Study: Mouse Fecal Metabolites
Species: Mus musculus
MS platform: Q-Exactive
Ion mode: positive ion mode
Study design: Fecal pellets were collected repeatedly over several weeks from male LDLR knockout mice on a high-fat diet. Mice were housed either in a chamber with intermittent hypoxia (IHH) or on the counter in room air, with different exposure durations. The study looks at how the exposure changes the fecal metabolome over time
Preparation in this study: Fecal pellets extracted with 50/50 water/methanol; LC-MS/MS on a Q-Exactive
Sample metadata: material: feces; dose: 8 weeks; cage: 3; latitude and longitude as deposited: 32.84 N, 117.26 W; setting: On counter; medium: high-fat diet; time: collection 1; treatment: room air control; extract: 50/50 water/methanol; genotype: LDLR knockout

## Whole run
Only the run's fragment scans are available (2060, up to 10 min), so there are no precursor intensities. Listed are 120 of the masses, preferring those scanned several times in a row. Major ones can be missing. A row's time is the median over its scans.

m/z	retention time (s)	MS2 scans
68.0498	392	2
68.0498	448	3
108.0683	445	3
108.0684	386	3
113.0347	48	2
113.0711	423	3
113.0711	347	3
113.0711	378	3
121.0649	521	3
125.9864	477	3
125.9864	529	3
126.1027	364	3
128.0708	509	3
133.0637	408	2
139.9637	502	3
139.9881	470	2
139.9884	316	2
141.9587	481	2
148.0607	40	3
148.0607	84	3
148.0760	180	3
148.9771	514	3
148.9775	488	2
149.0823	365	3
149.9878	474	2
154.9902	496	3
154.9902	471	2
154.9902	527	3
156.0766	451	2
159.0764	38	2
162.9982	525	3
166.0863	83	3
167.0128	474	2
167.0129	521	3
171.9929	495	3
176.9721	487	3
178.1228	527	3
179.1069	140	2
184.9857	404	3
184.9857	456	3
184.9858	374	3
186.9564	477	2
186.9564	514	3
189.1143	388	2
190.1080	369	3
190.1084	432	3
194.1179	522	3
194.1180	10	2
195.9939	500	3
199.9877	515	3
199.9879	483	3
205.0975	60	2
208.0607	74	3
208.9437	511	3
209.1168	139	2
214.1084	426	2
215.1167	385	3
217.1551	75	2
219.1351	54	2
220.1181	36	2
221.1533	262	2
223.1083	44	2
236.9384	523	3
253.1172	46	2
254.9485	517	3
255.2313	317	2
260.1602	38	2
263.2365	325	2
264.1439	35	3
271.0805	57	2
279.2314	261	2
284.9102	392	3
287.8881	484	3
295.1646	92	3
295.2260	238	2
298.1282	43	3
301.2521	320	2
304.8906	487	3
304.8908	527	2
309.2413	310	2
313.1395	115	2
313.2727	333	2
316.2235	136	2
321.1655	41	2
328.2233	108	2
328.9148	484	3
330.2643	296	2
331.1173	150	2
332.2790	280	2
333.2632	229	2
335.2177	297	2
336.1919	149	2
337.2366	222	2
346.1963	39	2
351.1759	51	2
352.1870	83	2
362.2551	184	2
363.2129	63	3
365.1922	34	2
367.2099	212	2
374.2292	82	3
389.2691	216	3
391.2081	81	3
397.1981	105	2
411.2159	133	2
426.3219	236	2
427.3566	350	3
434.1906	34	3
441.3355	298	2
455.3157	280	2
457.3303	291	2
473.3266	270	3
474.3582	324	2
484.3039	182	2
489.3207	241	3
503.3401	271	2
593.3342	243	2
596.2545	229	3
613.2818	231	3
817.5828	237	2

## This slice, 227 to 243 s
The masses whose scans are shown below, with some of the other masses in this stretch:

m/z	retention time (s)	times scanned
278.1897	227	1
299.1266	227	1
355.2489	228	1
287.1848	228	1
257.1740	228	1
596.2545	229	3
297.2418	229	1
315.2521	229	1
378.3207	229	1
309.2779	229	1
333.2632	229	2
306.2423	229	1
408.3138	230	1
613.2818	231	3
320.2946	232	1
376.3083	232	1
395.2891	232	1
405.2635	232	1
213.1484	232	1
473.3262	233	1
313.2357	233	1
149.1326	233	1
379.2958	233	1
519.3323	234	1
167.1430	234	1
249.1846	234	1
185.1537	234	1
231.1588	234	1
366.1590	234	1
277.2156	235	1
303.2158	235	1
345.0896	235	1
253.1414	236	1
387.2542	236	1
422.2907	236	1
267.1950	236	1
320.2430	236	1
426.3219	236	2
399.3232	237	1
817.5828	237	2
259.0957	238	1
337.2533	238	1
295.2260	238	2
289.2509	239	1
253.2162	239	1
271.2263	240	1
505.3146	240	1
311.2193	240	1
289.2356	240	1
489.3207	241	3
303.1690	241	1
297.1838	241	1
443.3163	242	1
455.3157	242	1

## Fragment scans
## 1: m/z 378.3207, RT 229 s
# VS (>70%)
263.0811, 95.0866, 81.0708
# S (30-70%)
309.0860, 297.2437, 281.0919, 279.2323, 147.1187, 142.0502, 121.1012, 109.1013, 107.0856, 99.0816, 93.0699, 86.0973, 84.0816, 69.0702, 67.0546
Tentative composition C20H44NO5+. This scan alone may not settle the call. (p = 0.67).
Fragment ions: 67.0546 C5H7+; 69.0702 C5H9+; 81.0708 C6H9+; 93.0699 C7H9+; 95.0866 C7H11+; 99.0816 C6H11O+; 107.0856 C8H11+; 109.1013 C8H13+; 279.2323 C18H31O2+; 297.2437 C18H33O3+

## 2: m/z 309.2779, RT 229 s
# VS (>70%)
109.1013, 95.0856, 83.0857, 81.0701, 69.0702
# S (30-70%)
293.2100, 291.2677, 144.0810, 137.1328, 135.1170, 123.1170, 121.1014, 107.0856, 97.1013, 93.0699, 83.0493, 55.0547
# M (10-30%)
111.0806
The ion is C20H37O2+. (p = 1.00).
Fragment ions: 55.0547 C4H7+; 69.0702 C5H9+; 81.0701 C6H9+; 83.0493 C5H7O+; 83.0857 C6H11+; 93.0699 C7H9+; 95.0856 C7H11+; 97.1013 C7H13+; 107.0856 C8H11+; 109.1013 C8H13+; 111.0806 C7H11O+; 123.1170 C9H15+; 135.1170 C10H15+; 137.1328 C10H17+; 291.2677 C20H35O+ loss of H2O

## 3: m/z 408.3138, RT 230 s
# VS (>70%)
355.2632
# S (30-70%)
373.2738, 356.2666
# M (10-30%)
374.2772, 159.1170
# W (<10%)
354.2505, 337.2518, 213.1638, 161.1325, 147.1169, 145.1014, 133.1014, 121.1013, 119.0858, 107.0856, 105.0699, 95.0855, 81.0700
[M+NH4]+ of C24H38O4; a weak lead is 7alpha-hydroxy-3-oxo-5beta-cholan-24-oate, CC(CCC(=O)O)C1CCC2C3C(O)CC4CC(=O)CCC4(C)C3CCC12C or something close to it. (p = 0.68).
Fragment ions: 81.0700 C6H9+; 95.0855 C7H11+; 105.0699 C8H9+; 107.0856 C8H11+; 119.0858 C9H11+; 133.1014 C10H13+; 145.1014 C11H13+; 147.1169 C11H15+; 159.1170 C12H15+; 161.1325 C12H17+; 213.1638 C16H21+; 337.2518 C24H33O+; 355.2632 C24H35O2+ loss of 2 H2O + NH3; 373.2738 C24H37O3+ loss of H2O + NH3

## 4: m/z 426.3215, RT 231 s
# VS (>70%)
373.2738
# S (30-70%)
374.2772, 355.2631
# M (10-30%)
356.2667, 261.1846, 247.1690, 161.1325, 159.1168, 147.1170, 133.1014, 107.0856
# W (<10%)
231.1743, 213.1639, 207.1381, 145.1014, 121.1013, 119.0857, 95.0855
[M+NH4]+ of C24H40O5; probably cholic acid, CC(CCC(=O)O)C1CCC2C3C(O)CC4CC(O)CCC4(C)C3CC(O)C12C or a near isomer. (p = 0.89).
Fragment ions: 95.0855 C7H11+; 107.0856 C8H11+; 119.0857 C9H11+; 133.1014 C10H13+; 145.1014 C11H13+; 147.1170 C11H15+; 159.1168 C12H15+; 161.1325 C12H17+; 207.1381 C13H19O2+; 213.1639 C16H21+; 231.1743 C16H23O+; 355.2631 C24H35O2+; 373.2738 C24H37O3+ loss of 2 H2O + NH3
Chance of each structure for C24H40O5 [M+NH4]+: 0.28 cholic acid, CC(CCC(=O)O)C1CCC2C3C(O)CC4CC(O)CCC4(C)C3CC(O)C12C; 0.16 Muricholic acid, CC(CCC(=O)O)C1CCC2C3C(O)C(O)C4CC(O)CCC4(C)C3CCC12C; 0.05 1,3,12-Trihydroxycholan-24-oic acid, CC(CCC(=O)O)C1CCC2C3CCC4CC(O)CC(O)C4(C)C3CC(O)C12C; 0.04 avicholic acid, CC(CCC(=O)O)C1C(O)CC2C3C(O)CC4CC(O)CCC4(C)C3CCC21C; 0.04 6a,12a-Dihydroxylithocholic acid, CC(CCC(=O)O)C1CCC2C3CC(O)C4CC(O)CCC4(C)C3CC(O)C12C; 0.43 something else

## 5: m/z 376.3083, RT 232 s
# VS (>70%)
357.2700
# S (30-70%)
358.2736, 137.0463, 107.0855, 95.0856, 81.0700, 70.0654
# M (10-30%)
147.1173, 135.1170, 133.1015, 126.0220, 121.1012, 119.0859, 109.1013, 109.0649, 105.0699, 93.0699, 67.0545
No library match. No confident formula. By mass alone: 147.1173 C11H15+, 135.1170 C10H15+, 133.1015 C10H13+, 119.0859 C9H11+, 109.1013 C8H13+, 107.0855 C8H11+, 105.0699 C8H9+, 95.0856 C7H11+, 93.0699 C7H9+, 81.0700 C6H9+, 70.0654 C4H8N+, 67.0545 C5H7+. Possible markers: 70.0654 (proline immonium).

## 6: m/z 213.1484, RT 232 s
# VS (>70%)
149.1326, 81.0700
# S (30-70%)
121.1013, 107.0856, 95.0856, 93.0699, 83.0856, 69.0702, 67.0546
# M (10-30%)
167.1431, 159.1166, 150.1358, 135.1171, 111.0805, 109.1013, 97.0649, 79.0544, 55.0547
The ion is C12H21O3+. (p = 1.00).
Fragment ions: 55.0547 C4H7+; 67.0546 C5H7+; 69.0702 C5H9+; 79.0544 C6H7+; 81.0700 C6H9+; 83.0856 C6H11+; 93.0699 C7H9+; 95.0856 C7H11+; 97.0649 C6H9O+; 107.0856 C8H11+; 109.1013 C8H13+; 111.0805 C7H11O+; 135.1171 C10H15+ loss of C2H6O3; 149.1326 C11H17+ loss of CH2O2 + H2O; 159.1166 C12H15+ loss of 3 H2O; 167.1431 C11H19O+ loss of CH2O2

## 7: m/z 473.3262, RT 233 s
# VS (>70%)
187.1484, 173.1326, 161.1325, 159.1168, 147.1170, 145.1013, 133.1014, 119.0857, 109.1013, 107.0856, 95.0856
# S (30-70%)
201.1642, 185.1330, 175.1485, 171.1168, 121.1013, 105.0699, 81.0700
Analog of ilexgeninA (CC1CCC2(C(=O)O)CCC3(C)C(=CCC4C5(C)CCC(O)C(C)(C(=O)O)C5CCC43C)C2C1(C)O); mass difference -30.0106, -CH2O. So [M+H]+ of C29H44O5. The link is tentative.
Fragment ions: 81.0700 C6H9+; 95.0856 C7H11+; 105.0699 C8H9+; 107.0856 C8H11+; 109.1013 C8H13+; 119.0857 C9H11+; 133.1014 C10H13+; 145.1013 C11H13+; 147.1170 C11H15+; 159.1168 C12H15+; 161.1325 C12H17+; 171.1168 C13H15+; 173.1326 C13H17+; 175.1485 C13H19+; 185.1330 C14H17+; 187.1484 C14H19+; 201.1642 C15H21+

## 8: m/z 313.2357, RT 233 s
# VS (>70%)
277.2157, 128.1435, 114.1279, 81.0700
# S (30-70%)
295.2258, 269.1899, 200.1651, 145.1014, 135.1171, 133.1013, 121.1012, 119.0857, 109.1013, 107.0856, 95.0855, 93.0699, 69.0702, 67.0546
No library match. No confident formula. Mass differences fit H2O to 295.2258, 2 H2O to 277.2157. By mass alone: 135.1171 C10H15+, 128.1435 C8H18N+, 114.1279 C7H16N+, 109.1013 C8H13+, 107.0856 C8H11+, 95.0855 C7H11+, 93.0699 C7H9+, 81.0700 C6H9+, 69.0702 C5H9+, 67.0546 C5H7+.

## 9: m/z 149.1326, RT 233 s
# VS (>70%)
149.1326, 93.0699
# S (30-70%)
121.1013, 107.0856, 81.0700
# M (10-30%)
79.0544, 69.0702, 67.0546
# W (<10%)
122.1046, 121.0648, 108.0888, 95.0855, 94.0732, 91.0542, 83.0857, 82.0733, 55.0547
The ion is C11H17+. (p = 1.00).
Fragment ions: 55.0547 C4H7+ loss of C7H10; 67.0546 C5H7+ loss of C6H10; 69.0702 C5H9+ loss of C6H8; 79.0544 C6H7+ loss of C5H10; 81.0700 C6H9+ loss of C5H8; 83.0857 C6H11+ loss of C5H6; 91.0542 C7H7+ loss of C4H10; 93.0699 C7H9+ loss of C4H8; 95.0855 C7H11+ loss of C4H6; 107.0856 C8H11+ loss of C3H6; 149.1326 precursor

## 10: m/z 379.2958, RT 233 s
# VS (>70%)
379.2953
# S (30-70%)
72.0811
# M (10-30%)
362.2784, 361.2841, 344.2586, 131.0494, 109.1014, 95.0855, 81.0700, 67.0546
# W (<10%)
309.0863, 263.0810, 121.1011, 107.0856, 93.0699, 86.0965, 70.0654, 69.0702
Ion C22H39N2O3+, likely [M+H]+ of C22H38N2O3; structure open. (p = 0.79).
Fragment ions: 67.0546 C5H7+; 69.0702 C5H9+; 70.0654 C4H8N+; 72.0811 C4H10N+; 81.0700 C6H9+; 86.0965 C5H12N+; 93.0699 C7H9+; 95.0855 C7H11+; 107.0856 C8H11+; 109.1014 C8H13+; 131.0494 C9H7O+; 344.2586 C22H34NO2+ loss of H2O + NH3; 361.2841 C22H37N2O2+ loss of H2O; 379.2953 precursor

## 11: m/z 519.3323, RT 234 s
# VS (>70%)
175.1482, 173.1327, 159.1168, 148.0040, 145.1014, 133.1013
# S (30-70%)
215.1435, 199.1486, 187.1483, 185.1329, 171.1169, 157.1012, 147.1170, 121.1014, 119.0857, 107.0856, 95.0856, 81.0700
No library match. No confident formula. By mass alone: 173.1327 C13H17+, 171.1169 C13H15+, 159.1168 C12H15+, 157.1012 C12H13+, 147.1170 C11H15+, 145.1014 C11H13+, 133.1013 C10H13+, 119.0857 C9H11+, 107.0856 C8H11+, 95.0856 C7H11+, 81.0700 C6H9+.

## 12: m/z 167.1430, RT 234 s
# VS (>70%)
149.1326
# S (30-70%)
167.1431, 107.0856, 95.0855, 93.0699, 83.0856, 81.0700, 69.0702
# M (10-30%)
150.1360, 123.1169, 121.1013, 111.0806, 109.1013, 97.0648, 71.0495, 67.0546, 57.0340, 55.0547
The ion is C11H19O+. (p = 1.00).
Fragment ions: 55.0547 C4H7+; 57.0340 C3H5O+; 67.0546 C5H7+; 69.0702 C5H9+ loss of C6H10O; 71.0495 C4H7O+ loss of C7H12; 81.0700 C6H9+ loss of C5H10O; 83.0856 C6H11+ loss of C5H8O; 93.0699 C7H9+ loss of C4H10O; 95.0855 C7H11+ loss of C4H8O; 97.0648 C6H9O+ loss of C5H10; 107.0856 C8H11+ loss of C3H8O; 109.1013 C8H13+ loss of C3H6O; 111.0806 C7H11O+ loss of C4H8; 123.1169 C9H15+ loss of C2H4O; 149.1326 C11H17+ loss of H2O; 167.1431 precursor

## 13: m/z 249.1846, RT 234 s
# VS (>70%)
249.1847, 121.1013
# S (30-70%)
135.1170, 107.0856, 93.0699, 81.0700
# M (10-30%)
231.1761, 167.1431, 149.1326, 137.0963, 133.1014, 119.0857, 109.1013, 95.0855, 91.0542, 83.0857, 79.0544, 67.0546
The ion is C16H25O2+. (p = 1.00).
Fragment ions: 67.0546 C5H7+; 79.0544 C6H7+; 81.0700 C6H9+; 83.0857 C6H11+; 91.0542 C7H7+; 93.0699 C7H9+; 95.0855 C7H11+; 107.0856 C8H11+; 109.1013 C8H13+; 119.0857 C9H11+; 133.1014 C10H13+; 135.1170 C10H15+; 137.0963 C9H13O+; 149.1326 C11H17+; 167.1431 C11H19O+ loss of C5H6O; 231.1761 C16H23O+ loss of H2O; 249.1847 precursor

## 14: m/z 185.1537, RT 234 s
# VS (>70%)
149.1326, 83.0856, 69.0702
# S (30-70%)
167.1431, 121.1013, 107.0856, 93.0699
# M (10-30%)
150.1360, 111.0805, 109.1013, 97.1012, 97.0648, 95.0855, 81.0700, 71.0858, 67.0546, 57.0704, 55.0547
The ion is C11H21O2+. (p = 1.00).
Fragment ions: 55.0547 C4H7+; 57.0704 C4H9+; 67.0546 C5H7+; 69.0702 C5H9+; 71.0858 C5H11+; 81.0700 C6H9+; 83.0856 C6H11+; 93.0699 C7H9+; 95.0855 C7H11+ loss of C4H10O2; 97.0648 C6H9O+ loss of C5H12O; 97.1012 C7H13+ loss of C4H8O2; 107.0856 C8H11+; 109.1013 C8H13+ loss of C3H8O2; 111.0805 C7H11O+ loss of C4H10O; 149.1326 C11H17+ loss of 2 H2O; 167.1431 C11H19O+ loss of H2O

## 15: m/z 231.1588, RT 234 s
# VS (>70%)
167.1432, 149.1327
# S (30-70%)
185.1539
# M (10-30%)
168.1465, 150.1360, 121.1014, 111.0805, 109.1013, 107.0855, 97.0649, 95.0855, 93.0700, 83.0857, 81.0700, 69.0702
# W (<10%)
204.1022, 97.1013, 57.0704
Ion C12H23O4+, likely [M+H]+ of C12H22O4; structure open. (p = 1.00).
Fragment ions: 57.0704 C4H9+; 69.0702 C5H9+; 81.0700 C6H9+; 83.0857 C6H11+; 93.0700 C7H9+; 95.0855 C7H11+; 97.0649 C6H9O+; 97.1013 C7H13+; 107.0855 C8H11+; 109.1013 C8H13+; 111.0805 C7H11O+; 149.1327 C11H17+; 167.1432 C11H19O+ loss of CH2O2 + H2O; 185.1539 C11H21O2+ loss of CH2O2
Chance of each structure for C12H22O4 [M+H]+: 0.40 Dodecanedioic acid, O=C(O)CCCCCCCCCCC(=O)O; 0.60 something else

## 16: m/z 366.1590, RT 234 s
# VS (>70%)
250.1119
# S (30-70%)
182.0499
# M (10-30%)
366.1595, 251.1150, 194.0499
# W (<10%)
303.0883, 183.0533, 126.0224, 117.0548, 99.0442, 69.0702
Ion C16H24N5O3S+, likely [M+H]+ of C16H23N5O3S; structure open. (p = 0.91).
Fragment ions: 69.0702 C5H9+; 99.0442 C5H7O2+; 117.0548 C5H9O3+; 126.0224 C2H8NO3S+; 182.0499 C6H8N5S+; 194.0499 C7H8N5S+; 250.1119 C11H16N5S+; 366.1595 precursor
Chance of each structure for C16H23N5O3S [M+H]+: 0.19 CSc1nc(NCC=C(C)C)c2ncn(C3CC(O)C(CO)O3)c2n1 (in silico); 0.81 something else

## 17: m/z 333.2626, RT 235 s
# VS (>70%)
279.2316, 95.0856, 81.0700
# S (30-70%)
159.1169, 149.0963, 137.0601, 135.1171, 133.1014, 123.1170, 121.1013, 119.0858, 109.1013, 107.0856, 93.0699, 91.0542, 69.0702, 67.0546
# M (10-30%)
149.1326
Ion C18H37O5+, likely [M+H]+ of C18H36O5; structure open. (p = 0.95).
Fragment ions: 67.0546 C5H7+; 69.0702 C5H9+; 81.0700 C6H9+; 91.0542 C7H7+; 93.0699 C7H9+; 95.0856 C7H11+; 107.0856 C8H11+; 109.1013 C8H13+; 119.0858 C9H11+; 123.1170 C9H15+; 133.1014 C10H13+; 135.1171 C10H15+; 137.0601 C8H9O2+; 149.0963 C10H13O+; 149.1326 C11H17+; 159.1169 C12H15+; 279.2316 C18H31O2+ loss of 3 H2O
Chance of each structure for C18H36O5 [M+H]+: 0.05 CCCCCC(O)C(O)CC(O)CCCCCCCCC(=O)O (in silico); 0.04 9,10,13-trihydroxystearic acid, CCCCCC(O)CCC(O)C(O)CCCCCCCC(=O)O; 0.03 9,12,13-trihydroxyoctadecanoic acid, CCCCCC(O)C(O)CCC(O)CCCCCCCC(=O)O (in silico); 0.88 something else

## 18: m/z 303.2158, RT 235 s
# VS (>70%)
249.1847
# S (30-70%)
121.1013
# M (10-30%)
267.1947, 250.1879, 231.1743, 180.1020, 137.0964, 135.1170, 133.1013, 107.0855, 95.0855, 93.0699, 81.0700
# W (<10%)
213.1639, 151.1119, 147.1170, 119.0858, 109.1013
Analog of 13,14-dihydro Prostaglandin F1-alpha (CCCCCC(O)CCC1C(O)CC(O)C1CCCCCCC(=O)O); mass difference -56.0626, -C4H8. Ion C16H31O5+, neutral C16H30O5. The formula is firmer than the structure.
Fragment ions: 81.0700 C6H9+; 93.0699 C7H9+; 95.0855 C7H11+; 107.0855 C8H11+; 109.1013 C8H13+; 119.0858 C9H11+; 133.1013 C10H13+; 135.1170 C10H15+; 147.1170 C11H15+; 213.1639 C16H21+; 231.1743 C16H23O+; 249.1847 C16H25O2+ loss of 3 H2O; 267.1947 C16H27O3+ loss of 2 H2O

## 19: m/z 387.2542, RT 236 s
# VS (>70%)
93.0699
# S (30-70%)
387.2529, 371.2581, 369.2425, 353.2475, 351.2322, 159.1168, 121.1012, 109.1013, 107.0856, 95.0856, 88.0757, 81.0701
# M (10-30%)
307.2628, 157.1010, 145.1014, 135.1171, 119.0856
The ion is C24H35O4+. (p = 0.99).
Fragment ions: 81.0701 C6H9+; 93.0699 C7H9+; 95.0856 C7H11+; 107.0856 C8H11+; 109.1013 C8H13+; 119.0856 C9H11+; 135.1171 C10H15+; 145.1014 C11H13+; 157.1010 C12H13+; 159.1168 C12H15+; 351.2322 C24H31O2+ loss of 2 H2O; 369.2425 C24H33O3+ loss of H2O; 387.2529 precursor
Chance of each structure: 0.08 Bufalin, CC12CCC(O)CC1CCC1C2CCC2(C)C(c3ccc(=O)oc3)CCC12O as [M+H]+; 0.06 3,12-Dioxo-5beta-chol-14-en-24-oic Acid, CC(CCC(=O)O)C1CC=C2C3CCC4CC(=O)CCC4(C)C3CC(=O)C21C as [M+H]+; 0.04 2beta,3beta-Dihydroxy-6-oxo-5alpha-chol-7-en-24-oic acid, CC(CCC(=O)O)C1CCC2C3=CC(=O)C4CC(O)C(O)CC4(C)C3CCC21C as [M+H-H2O]+; 0.03 7,12-Dioxochol-5-en-24-oic Acid, CC(CCC(=O)O)C1CCC2C3C(=O)C=C4CCCCC4(C)C3CC(=O)C12C as [M+H]+; 0.79 something else

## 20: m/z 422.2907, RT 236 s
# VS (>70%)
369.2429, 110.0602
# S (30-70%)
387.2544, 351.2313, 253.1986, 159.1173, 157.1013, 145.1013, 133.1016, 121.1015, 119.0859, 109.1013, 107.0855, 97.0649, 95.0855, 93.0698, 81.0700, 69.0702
The ion is C24H40NO5+. (p = 1.00).
Fragment ions: 69.0702 C5H9+; 81.0700 C6H9+; 93.0698 C7H9+; 95.0855 C7H11+; 97.0649 C6H9O+; 107.0855 C8H11+; 109.1013 C8H13+; 119.0859 C9H11+; 133.1016 C10H13+; 145.1013 C11H13+; 157.1013 C12H13+; 159.1173 C12H15+; 351.2313 C24H31O2+; 369.2429 C24H33O3+ loss of 2 H2O + NH3; 387.2544 C24H35O4+ loss of H2O + NH3

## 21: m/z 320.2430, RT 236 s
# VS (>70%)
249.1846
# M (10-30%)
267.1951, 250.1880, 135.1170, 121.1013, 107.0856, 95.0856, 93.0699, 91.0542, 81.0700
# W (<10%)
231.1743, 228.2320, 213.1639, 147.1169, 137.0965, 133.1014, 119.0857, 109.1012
The ion is C16H34NO5+. (p = 0.99).
Fragment ions: 81.0700 C6H9+; 91.0542 C7H7+; 93.0699 C7H9+; 95.0856 C7H11+; 107.0856 C8H11+; 109.1012 C8H13+; 119.0857 C9H11+; 133.1014 C10H13+; 135.1170 C10H15+; 137.0965 C9H13O+; 147.1169 C11H15+; 228.2320 C14H30NO+ loss of C2H4O4; 231.1743 C16H23O+; 249.1846 C16H25O2+; 267.1951 C16H27O3+ loss of 2 H2O + NH3

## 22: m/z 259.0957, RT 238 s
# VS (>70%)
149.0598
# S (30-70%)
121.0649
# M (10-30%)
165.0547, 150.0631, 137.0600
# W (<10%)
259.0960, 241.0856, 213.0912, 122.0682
[M+H]+ of C15H14O4: O-Desmethylangolensin, CC(C(=O)c1ccc(O)cc1O)c1ccc(O)cc1. (p = 0.97).
Fragment ions: 121.0649 C8H9O+; 137.0600 C8H9O2+; 149.0598 C9H9O2+; 165.0547 C9H9O3+ loss of C6H6O; 213.0912 C14H13O2+ loss of CH2O2; 241.0856 C15H13O3+ loss of H2O; 259.0960 precursor
Chance of each structure for C15H14O4 [M+H]+: 0.97 O-Desmethylangolensin, CC(C(=O)c1ccc(O)cc1O)c1ccc(O)cc1; 0.03 something else

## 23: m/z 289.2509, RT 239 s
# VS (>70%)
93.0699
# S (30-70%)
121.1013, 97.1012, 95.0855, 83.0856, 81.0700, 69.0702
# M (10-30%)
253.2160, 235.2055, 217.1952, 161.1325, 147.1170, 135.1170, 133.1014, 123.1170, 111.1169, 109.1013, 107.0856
The ion is C20H33O+. (p = 1.00). Class: Prenol lipids.
Fragment ions: 69.0702 C5H9+; 81.0700 C6H9+; 83.0856 C6H11+; 93.0699 C7H9+; 95.0855 C7H11+; 97.1012 C7H13+; 107.0856 C8H11+; 109.1013 C8H13+; 111.1169 C8H15+; 123.1170 C9H15+; 133.1014 C10H13+; 135.1170 C10H15+; 147.1170 C11H15+; 161.1325 C12H17+; 217.1952 C16H25+ loss of C4H8O; 235.2055 C16H27O+ loss of C4H6

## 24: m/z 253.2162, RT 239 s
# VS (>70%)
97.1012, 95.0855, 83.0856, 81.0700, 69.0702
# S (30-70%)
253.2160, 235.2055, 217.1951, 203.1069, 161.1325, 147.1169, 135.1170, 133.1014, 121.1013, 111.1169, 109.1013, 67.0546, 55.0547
The ion is C16H29O2+. (p = 1.00).
Fragment ions: 55.0547 C4H7+; 67.0546 C5H7+; 69.0702 C5H9+; 81.0700 C6H9+; 83.0856 C6H11+; 95.0855 C7H11+; 97.1012 C7H13+; 109.1013 C8H13+; 111.1169 C8H15+; 133.1014 C10H13+; 135.1170 C10H15+; 217.1951 C16H25+ loss of 2 H2O; 235.2055 C16H27O+ loss of H2O; 253.2160 precursor

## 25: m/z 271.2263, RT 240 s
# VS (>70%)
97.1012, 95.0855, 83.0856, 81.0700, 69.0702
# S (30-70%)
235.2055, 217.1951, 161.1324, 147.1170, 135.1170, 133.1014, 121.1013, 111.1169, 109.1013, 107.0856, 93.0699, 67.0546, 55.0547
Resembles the [M+H]+ spectrum of 16-hydroxypalmitic acid (O=C(O)CCCCCCCCCCCCCCCO, m/z 273.2424); the precursor differs by -H2. Likely C16H30O3, observed as [M+H]+. Most simply two fewer hydrogens (one more ring or double bond), position undetermined. Treat the relationship as a lead only.
Fragment ions: 55.0547 C4H7+; 67.0546 C5H7+; 69.0702 C5H9+; 81.0700 C6H9+; 83.0856 C6H11+; 93.0699 C7H9+; 95.0855 C7H11+; 97.1012 C7H13+; 107.0856 C8H11+; 109.1013 C8H13+; 111.1169 C8H15+; 133.1014 C10H13+; 135.1170 C10H15+; 147.1170 C11H15+; 217.1951 C16H25+ loss of 3 H2O; 235.2055 C16H27O+ loss of 2 H2O

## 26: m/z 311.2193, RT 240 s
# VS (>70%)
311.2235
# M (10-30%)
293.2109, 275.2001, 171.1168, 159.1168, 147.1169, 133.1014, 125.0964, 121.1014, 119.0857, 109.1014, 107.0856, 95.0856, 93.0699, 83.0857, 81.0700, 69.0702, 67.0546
The ion is C18H31O4+. (p = 1.00). Class: Fatty Acyls.
Fragment ions: 67.0546 C5H7+; 69.0702 C5H9+; 81.0700 C6H9+; 83.0857 C6H11+; 93.0699 C7H9+; 95.0856 C7H11+; 107.0856 C8H11+; 109.1014 C8H13+; 119.0857 C9H11+; 125.0964 C8H13O+; 133.1014 C10H13+; 147.1169 C11H15+; 159.1168 C12H15+; 171.1168 C13H15+; 275.2001 C18H27O2+ loss of 2 H2O; 293.2109 C18H29O3+ loss of H2O; 311.2235 precursor

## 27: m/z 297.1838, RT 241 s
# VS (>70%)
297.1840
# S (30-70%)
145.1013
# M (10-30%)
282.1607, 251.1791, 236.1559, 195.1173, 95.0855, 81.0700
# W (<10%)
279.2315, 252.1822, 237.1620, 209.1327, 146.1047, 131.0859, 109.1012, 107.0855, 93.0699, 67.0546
The ion is C20H25O2+. (p = 1.00).
Fragment ions: 67.0546 C5H7+; 81.0700 C6H9+; 93.0699 C7H9+; 95.0855 C7H11+; 107.0855 C8H11+; 109.1012 C8H13+; 131.0859 C10H11+; 145.1013 C11H13+; 195.1173 C15H15+; 209.1327 C16H17+ loss of C4H8O2; 236.1559 C18H20+•; 251.1791 C19H23+ loss of CH2O2; 282.1607 C19H22O2+•; 297.1840 precursor

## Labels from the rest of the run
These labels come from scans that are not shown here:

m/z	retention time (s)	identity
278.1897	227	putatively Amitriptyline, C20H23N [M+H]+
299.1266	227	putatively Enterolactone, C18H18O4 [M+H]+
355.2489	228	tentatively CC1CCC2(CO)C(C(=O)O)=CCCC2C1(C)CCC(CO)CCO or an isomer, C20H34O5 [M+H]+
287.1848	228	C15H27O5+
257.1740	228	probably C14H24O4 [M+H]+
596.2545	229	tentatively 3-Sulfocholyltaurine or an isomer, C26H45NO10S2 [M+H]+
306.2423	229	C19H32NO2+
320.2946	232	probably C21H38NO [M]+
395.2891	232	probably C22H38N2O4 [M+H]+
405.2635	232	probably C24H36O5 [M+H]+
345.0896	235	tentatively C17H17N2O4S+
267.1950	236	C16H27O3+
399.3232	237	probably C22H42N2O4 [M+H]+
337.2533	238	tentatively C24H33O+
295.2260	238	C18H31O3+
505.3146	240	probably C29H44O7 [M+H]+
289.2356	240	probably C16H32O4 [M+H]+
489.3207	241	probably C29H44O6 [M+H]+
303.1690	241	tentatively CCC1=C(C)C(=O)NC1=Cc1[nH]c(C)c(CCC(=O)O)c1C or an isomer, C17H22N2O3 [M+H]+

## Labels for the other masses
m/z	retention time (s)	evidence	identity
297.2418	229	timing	probably [M+H-2H2O]+ of the molecule that gives 333.2632 (C18H36O5)
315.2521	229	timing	probably [M+H-H2O]+ of the molecule that gives 333.2632 (C18H36O5)
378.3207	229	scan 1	tentatively C20H44NO5+
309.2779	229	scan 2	C20H37O2+
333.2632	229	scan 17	probably C18H36O5 [M+H]+
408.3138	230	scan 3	tentatively 7alpha-hydroxy-3-oxo-5beta-cholan-24-oate or an isomer, C24H38O4 [M+NH4]+
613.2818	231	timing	probably [M+NH4]+ of the molecule that gives 596.2545 (tentatively 3-Sulfocholyltaurine or an isomer)
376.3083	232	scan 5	unlabelled
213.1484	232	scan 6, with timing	probably [M+H-H2O]+ of the molecule that gives 231.1588 (C12H22O4)
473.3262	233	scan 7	probably C29H44O5 [M+H]+
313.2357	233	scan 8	unlabelled
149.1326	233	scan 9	C11H17+
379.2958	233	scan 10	probably C22H38N2O3 [M+H]+
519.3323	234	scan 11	unlabelled
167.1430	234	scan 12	C11H19O+
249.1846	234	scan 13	C16H25O2+
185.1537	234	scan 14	C11H21O2+
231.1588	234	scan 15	probably C12H22O4 [M+H]+
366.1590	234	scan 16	probably C16H23N5O3S [M+H]+
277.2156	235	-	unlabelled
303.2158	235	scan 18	C16H31O5+
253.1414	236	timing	probably [M+Na]+ of the molecule that gives 231.1588 (C12H22O4)
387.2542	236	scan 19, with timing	probably [M+H-H2O]+ of the molecule that gives 405.2635 (C24H36O5)
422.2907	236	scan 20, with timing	probably [M+NH4]+ of the molecule that gives 405.2635 (C24H36O5)
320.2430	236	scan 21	C16H34NO5+
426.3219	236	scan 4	likely cholic acid or an isomer, C24H40O5 [M+NH4]+
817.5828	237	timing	probably [2M+H]+ of the molecule that gives 426.3219 (likely cholic acid or an isomer)
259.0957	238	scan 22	O-Desmethylangolensin, C15H14O4 [M+H]+
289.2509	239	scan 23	C20H33O+
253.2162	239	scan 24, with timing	probably [M+H-2H2O]+ of the molecule that gives 289.2356 (C16H32O4)
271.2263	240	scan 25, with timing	probably [M+H-H2O]+ of the molecule that gives 289.2356 (C16H32O4)
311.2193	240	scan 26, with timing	C18H31O4+, though it may just be [M+Na]+ of the molecule that gives 289.2356 (C16H32O4)
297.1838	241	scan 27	C20H25O2+
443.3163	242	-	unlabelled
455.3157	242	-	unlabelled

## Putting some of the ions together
- At 229 s, 2 masses probably come from one molecule, tentatively 3-Sulfocholyltaurine or an isomer (C26H45NO10S2): 596.2545 [M+H]+ and 613.2818 [M+NH4]+.
- At 229 s, 3 masses probably come from one molecule, C18H36O5: 333.2632 [M+H]+, 315.2521 [M+H-H2O]+ and 297.2418 [M+H-2H2O]+.
- At 232 s, 3 masses probably come from one molecule, C24H36O5: 405.2635 [M+H]+, 422.2907 [M+NH4]+ and 387.2542 [M+H-H2O]+.
- At 234 s, 3 masses probably come from one molecule, C12H22O4: 231.1588 [M+H]+, 253.1414 [M+Na]+ and 213.1484 [M+H-H2O]+.
- At 236 s, 2 masses probably come from one molecule, likely cholic acid or an isomer (C24H40O5): 426.3219 [M+NH4]+ and 817.5828 [2M+H]+.
- At 240 s, 3 masses probably come from one molecule, C16H32O4: 289.2356 [M+H]+, 271.2263 [M+H-H2O]+ and 253.2162 [M+H-2H2O]+.